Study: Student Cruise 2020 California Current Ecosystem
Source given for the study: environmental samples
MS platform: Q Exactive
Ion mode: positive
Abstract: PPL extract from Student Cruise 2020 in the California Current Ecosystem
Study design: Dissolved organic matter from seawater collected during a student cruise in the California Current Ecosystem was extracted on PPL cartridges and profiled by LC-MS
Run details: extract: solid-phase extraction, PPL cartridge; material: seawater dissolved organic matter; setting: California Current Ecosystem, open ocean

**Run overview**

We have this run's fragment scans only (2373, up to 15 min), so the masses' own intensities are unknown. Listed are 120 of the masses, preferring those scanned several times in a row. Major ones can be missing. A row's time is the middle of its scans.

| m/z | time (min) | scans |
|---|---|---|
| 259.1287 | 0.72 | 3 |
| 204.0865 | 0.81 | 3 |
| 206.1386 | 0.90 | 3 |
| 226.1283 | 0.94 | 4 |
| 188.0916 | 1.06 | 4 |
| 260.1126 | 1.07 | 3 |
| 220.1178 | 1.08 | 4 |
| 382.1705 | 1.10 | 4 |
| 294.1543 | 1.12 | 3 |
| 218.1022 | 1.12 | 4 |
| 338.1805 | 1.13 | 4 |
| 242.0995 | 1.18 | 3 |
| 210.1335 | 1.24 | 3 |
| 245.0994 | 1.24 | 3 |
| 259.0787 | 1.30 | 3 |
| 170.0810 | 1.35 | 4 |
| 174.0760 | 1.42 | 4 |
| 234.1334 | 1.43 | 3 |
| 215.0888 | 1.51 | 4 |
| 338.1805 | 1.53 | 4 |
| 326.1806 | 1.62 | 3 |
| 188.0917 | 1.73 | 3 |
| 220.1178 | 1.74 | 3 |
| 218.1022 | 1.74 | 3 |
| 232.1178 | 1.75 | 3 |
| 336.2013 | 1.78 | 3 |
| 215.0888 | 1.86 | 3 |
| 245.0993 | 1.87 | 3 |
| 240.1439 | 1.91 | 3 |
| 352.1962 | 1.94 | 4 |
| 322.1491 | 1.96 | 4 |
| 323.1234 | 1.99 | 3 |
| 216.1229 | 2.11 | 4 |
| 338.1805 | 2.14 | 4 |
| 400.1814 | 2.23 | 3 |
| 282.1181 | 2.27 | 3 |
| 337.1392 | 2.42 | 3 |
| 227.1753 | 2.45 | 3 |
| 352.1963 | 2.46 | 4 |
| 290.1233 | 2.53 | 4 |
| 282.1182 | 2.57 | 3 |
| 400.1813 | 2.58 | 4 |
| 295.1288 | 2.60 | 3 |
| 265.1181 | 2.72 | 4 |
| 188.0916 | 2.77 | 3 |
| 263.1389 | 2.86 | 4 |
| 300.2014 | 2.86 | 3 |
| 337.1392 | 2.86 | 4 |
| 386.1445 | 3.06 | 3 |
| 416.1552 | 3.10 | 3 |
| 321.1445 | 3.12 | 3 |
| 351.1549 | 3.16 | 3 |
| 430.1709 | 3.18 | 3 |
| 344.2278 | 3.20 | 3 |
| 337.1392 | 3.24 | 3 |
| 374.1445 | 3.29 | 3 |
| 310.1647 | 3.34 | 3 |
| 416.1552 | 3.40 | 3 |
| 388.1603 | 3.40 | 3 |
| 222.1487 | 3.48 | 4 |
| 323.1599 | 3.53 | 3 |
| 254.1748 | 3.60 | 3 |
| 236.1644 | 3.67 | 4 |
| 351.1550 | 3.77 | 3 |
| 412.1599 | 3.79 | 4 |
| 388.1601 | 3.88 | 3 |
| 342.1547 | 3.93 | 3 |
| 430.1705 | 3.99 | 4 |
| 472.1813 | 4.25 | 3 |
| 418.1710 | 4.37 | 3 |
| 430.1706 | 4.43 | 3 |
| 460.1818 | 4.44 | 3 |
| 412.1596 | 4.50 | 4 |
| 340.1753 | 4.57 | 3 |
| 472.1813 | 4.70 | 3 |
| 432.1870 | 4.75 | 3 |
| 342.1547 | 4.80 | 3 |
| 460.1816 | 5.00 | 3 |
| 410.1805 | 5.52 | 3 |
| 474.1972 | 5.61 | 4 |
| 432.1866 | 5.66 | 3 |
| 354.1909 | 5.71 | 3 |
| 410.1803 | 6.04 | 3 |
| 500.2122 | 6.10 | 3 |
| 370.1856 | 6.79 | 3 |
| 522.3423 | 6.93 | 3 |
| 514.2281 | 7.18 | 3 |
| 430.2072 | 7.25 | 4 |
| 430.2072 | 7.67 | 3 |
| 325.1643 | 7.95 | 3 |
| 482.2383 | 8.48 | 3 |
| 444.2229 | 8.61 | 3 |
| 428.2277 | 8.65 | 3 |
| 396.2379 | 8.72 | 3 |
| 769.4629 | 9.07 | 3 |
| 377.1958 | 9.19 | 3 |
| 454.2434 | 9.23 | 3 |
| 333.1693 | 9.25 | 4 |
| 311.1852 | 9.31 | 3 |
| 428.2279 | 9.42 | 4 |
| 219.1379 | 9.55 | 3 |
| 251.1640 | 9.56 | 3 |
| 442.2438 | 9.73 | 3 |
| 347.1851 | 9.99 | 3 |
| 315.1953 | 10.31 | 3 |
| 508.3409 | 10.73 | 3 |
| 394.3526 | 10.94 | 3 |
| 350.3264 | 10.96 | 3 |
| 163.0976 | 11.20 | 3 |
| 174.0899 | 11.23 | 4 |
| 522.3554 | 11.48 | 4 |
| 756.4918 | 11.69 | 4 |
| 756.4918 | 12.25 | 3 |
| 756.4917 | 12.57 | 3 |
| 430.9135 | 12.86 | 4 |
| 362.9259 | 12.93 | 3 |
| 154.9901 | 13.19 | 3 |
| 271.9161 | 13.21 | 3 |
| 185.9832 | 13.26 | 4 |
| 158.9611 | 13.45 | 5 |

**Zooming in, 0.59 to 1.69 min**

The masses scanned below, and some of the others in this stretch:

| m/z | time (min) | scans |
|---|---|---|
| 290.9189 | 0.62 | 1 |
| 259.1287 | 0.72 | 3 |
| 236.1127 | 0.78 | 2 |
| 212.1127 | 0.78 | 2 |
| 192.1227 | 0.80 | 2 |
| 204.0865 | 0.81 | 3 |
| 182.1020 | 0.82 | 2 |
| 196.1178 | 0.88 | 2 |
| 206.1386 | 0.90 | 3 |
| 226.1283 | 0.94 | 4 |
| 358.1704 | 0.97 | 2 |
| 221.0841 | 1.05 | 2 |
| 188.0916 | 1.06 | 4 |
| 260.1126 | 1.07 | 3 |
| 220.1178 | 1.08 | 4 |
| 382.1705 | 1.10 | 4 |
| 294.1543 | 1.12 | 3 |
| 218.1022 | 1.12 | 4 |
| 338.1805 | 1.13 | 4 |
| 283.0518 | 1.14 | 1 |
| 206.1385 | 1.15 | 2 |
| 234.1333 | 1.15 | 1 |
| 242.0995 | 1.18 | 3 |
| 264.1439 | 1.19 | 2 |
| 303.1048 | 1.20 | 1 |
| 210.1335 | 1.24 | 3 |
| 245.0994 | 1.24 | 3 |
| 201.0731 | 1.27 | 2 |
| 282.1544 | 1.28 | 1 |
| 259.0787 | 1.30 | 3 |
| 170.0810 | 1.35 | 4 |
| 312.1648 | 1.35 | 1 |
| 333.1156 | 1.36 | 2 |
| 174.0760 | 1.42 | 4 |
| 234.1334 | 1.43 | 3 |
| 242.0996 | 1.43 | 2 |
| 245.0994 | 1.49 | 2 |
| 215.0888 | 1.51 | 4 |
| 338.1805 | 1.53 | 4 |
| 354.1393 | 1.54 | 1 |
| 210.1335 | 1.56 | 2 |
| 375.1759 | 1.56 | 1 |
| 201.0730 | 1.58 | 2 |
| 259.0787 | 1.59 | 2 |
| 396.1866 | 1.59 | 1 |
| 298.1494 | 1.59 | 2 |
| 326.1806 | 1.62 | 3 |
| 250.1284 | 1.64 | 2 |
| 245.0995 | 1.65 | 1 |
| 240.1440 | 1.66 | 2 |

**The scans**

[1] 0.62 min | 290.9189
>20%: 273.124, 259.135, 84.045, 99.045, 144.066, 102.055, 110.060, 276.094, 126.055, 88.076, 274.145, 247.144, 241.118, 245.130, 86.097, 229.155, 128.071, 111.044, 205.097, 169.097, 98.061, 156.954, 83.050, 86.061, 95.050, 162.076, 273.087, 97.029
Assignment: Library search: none. No confident formula. By mass alone: 88.076 C4H10NO+, 86.097 C5H12N+, 86.061 C4H8NO+, 84.045 C4H6NO+, 83.050 C5H7O+.

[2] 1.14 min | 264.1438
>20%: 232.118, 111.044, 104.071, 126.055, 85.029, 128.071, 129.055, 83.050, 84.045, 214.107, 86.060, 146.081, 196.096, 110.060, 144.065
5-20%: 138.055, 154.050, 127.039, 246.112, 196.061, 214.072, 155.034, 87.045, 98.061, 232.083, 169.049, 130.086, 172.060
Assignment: C11H22NO6+; most likely C11H21NO6 as [M+H]+. No structure assigned. Confidence 0.98.

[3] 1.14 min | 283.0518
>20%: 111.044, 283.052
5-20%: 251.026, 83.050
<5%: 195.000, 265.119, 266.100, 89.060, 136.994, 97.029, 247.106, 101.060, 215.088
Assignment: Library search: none. Ranked ion formulas (unconfirmed): C17H12ClO2+, score 0.86. By mass alone: 83.050 C5H7O+.

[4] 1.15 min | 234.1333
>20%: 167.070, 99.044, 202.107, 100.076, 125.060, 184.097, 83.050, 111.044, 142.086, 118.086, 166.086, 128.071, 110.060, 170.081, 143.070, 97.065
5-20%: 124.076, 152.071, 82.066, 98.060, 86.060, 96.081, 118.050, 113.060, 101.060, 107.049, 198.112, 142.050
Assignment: [M+H]+ of C10H19NO5; a weak lead is N-(4-hydroxy-2,5-dimethoxy-6-methyloxan-3-yl)acetamide, COC1OC(C)C(OC)C(O)C1NC(C)=O or something close to it. Confidence 0.50.

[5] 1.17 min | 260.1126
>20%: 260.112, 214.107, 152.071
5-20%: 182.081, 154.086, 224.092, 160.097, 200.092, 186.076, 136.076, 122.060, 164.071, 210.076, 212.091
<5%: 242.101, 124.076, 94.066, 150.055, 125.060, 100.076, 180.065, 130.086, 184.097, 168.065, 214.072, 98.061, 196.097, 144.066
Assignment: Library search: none. No confident formula. Mass differences fit 2 H2O to 224.092, CH2O2 to 214.107, C2H4O2 to 200.092. By mass alone: 160.097 C7H14NO3+, 152.071 C8H10NO2+, 136.076 C8H10NO+, 124.076 C7H10NO+, 122.060 C7H8NO+.

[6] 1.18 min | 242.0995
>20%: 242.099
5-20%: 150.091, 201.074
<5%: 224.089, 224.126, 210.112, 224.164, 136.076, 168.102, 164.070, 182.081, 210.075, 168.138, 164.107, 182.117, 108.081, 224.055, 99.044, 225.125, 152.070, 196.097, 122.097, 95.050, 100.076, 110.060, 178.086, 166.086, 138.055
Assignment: Best ion formula, uncertain: C9H17NNaO5+. This scan alone may not settle the call. Confidence 0.79.

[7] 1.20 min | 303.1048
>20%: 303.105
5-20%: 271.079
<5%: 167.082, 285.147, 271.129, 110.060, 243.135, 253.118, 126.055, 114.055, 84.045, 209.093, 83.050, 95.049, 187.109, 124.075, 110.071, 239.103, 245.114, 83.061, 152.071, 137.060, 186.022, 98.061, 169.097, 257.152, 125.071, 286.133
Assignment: Best ion formula, uncertain: C11H20NaO8+. This ion alone may not settle the call.

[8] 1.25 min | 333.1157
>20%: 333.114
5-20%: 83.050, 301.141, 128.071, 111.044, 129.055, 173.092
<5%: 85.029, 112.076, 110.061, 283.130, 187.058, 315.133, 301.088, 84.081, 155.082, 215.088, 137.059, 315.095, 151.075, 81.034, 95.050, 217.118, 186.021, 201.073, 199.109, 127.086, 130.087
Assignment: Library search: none. No confident formula. Mass differences fit C6H10O4 to 187.058. By mass alone: 173.092 C7H13N2O3+, 129.055 C6H9O3+, 128.071 C6H10NO2+, 111.044 C6H7O2+, 83.050 C5H7O+.

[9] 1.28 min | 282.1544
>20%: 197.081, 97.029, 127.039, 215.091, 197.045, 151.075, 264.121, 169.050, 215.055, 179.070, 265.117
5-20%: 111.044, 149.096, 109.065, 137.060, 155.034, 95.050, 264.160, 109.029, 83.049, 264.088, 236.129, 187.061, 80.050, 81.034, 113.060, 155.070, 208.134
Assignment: Best ion formula, uncertain: C11H24NO7+. Confidence 0.76.

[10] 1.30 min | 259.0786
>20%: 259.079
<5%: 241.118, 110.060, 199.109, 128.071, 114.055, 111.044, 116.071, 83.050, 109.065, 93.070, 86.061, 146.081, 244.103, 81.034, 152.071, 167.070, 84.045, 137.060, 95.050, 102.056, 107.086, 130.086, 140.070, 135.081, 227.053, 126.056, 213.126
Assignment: Composition C9H16NaO7+; not identified further. This ion alone may not settle the call.

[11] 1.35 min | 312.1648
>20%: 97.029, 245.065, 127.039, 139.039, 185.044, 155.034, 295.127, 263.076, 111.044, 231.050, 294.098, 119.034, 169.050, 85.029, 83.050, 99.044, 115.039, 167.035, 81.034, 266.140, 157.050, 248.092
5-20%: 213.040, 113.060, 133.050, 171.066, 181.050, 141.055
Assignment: Best ion formula, uncertain: C12H26NO8+. This ion alone may not settle the call. Confidence 0.77.

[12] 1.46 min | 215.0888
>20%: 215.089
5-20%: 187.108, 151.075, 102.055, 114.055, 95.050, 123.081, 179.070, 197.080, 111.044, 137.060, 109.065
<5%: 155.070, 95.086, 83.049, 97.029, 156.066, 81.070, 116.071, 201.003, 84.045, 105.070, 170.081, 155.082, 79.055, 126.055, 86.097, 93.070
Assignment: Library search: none. No confident formula. Mass differences fit H2O to 197.080. By mass alone: 156.066 C7H10NO3+, 155.082 C7H11N2O2+, 105.070 C8H9+, 79.055 C6H7+.

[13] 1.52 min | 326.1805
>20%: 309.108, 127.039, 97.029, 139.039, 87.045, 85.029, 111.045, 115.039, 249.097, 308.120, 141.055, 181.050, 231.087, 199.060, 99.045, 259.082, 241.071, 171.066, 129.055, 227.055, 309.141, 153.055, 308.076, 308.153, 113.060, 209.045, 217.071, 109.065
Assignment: Best ion formula, uncertain: C13H28NO8+. This ion alone may not settle the call. Confidence 0.77.

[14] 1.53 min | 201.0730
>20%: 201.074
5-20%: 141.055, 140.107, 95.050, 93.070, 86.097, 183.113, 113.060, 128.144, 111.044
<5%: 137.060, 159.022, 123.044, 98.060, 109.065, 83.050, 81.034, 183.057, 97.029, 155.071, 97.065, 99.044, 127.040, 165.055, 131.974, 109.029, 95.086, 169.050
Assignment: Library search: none. No confident formula. By mass alone: 127.040 C6H7O3+.

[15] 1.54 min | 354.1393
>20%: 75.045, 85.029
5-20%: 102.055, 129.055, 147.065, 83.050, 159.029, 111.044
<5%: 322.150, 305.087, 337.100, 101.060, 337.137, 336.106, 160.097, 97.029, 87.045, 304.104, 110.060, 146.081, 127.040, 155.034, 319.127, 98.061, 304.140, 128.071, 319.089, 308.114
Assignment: [M+NH4]+ of C13H20O10; a weak lead is COC1OC(C)C(O)C(O)C1OC1OC(C(=O)O)=CC(O)C1O or something close to it. Confidence 0.50.

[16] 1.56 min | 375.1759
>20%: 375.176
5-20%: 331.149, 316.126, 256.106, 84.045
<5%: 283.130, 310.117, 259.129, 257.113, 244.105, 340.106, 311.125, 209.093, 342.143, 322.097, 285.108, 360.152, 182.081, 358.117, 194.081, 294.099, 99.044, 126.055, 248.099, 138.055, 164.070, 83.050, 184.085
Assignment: C16H27N2O8+; most likely C16H26N2O8 as [M+H]+. No structure assigned. This scan alone may not settle the call. Confidence 0.84.

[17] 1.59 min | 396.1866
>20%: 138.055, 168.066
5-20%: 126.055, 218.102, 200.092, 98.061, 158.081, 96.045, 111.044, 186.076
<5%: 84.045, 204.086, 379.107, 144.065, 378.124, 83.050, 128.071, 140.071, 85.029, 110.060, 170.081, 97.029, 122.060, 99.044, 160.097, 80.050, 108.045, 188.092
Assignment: [M+H]+ of C16H29NO10; a weak lead is COC1OC(C)C(OC2OC(CO)C(O)C(OC)C2NC(C)=O)C(O)C1O or something close to it. Confidence 0.51.

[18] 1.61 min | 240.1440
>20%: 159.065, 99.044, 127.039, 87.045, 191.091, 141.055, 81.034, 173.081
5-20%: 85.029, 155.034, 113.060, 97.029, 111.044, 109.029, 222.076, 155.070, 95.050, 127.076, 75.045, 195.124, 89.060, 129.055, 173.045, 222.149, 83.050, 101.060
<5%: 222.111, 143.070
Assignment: C9H22NO6+; most likely C9H18O6 as [M+NH4]+. No structure assigned. Confidence 0.99.

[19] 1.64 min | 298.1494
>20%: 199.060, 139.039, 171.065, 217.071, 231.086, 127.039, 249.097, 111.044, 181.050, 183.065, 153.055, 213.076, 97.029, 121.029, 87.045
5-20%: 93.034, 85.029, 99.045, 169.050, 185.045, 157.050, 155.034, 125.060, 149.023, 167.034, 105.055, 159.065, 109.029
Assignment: C11H24NO8+; most likely C11H20O8 as [M+NH4]+. No structure assigned. Confidence 0.91.

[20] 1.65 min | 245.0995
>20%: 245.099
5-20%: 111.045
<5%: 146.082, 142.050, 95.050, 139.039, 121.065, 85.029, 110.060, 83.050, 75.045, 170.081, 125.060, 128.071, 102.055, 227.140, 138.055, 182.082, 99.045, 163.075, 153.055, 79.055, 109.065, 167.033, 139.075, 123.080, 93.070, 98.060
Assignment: Comes out with scan 18, and the two masses fit one molecule, C9H18O6, as [M+NH4]+ there and [M+Na]+ here. So this ion is probably C9H18NaO6+.

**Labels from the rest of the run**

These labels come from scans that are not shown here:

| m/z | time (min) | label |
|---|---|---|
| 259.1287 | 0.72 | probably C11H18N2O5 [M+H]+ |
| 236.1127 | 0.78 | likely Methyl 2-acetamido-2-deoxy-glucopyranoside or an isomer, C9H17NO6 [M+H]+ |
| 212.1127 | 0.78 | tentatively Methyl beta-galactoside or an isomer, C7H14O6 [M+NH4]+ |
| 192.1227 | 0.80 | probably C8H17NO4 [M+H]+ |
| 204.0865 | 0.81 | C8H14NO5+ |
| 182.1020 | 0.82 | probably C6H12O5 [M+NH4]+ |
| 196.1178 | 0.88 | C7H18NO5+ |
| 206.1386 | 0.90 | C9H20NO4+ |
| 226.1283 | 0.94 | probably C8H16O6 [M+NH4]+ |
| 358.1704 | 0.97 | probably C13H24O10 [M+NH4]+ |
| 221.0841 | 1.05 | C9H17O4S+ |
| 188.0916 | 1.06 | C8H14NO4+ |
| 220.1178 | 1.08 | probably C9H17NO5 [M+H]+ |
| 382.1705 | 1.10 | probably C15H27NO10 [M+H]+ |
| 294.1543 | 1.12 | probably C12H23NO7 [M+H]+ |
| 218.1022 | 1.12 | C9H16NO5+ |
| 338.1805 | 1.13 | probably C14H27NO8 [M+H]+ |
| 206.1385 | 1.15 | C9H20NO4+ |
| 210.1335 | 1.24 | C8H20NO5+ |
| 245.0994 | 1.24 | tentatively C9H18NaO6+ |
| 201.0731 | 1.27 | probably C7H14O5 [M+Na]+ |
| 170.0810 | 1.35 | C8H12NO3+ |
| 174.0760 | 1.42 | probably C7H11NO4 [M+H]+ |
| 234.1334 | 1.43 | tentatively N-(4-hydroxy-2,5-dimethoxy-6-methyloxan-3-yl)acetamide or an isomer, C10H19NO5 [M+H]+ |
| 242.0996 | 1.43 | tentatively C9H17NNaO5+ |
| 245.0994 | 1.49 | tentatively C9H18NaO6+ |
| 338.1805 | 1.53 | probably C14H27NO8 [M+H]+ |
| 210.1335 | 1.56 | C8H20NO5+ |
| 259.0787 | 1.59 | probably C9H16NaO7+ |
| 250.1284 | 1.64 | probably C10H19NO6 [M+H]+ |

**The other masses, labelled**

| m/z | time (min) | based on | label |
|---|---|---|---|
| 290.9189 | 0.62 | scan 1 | unlabelled |
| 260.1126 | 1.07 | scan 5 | unlabelled |
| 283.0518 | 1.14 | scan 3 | unlabelled |
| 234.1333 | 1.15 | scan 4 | tentatively N-(4-hydroxy-2,5-dimethoxy-6-methyloxan-3-yl)acetamide or an isomer, C10H19NO5 [M+H]+ |
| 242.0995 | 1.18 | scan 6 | tentatively C9H17NNaO5+ |
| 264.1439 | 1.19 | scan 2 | probably C11H21NO6 [M+H]+ |
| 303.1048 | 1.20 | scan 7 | tentatively C11H20NaO8+ |
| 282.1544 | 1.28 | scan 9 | tentatively C11H24NO7+ |
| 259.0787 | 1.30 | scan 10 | probably C9H16NaO7+ |
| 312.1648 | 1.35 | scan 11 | tentatively C12H26NO8+ |
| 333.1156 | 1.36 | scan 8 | unlabelled |
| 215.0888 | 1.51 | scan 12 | unlabelled |
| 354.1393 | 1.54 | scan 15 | tentatively COC1OC(C)C(O)C(O)C1OC1OC(C(=O)O)=CC(O)C1O or an isomer, C13H20O10 [M+NH4]+ |
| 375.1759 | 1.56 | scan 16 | probably C16H26N2O8 [M+H]+ |
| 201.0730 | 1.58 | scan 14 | unlabelled |
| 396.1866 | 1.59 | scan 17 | tentatively COC1OC(C)C(OC2OC(CO)C(O)C(OC)C2NC(C)=O)C(O)C1O or an isomer, C16H29NO10 [M+H]+ |
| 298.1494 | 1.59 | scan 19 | probably C11H20O8 [M+NH4]+ |
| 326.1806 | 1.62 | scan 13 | tentatively C13H28NO8+ |
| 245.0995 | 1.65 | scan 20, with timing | probably [M+Na]+ of the molecule that gives 240.1440 (C9H18O6) |
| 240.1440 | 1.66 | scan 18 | probably C9H18O6 [M+NH4]+ |

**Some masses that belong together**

- At 1.66 min, 2 masses probably come from one molecule, C9H18O6: 240.1440 [M+NH4]+ and 245.0995 [M+Na]+.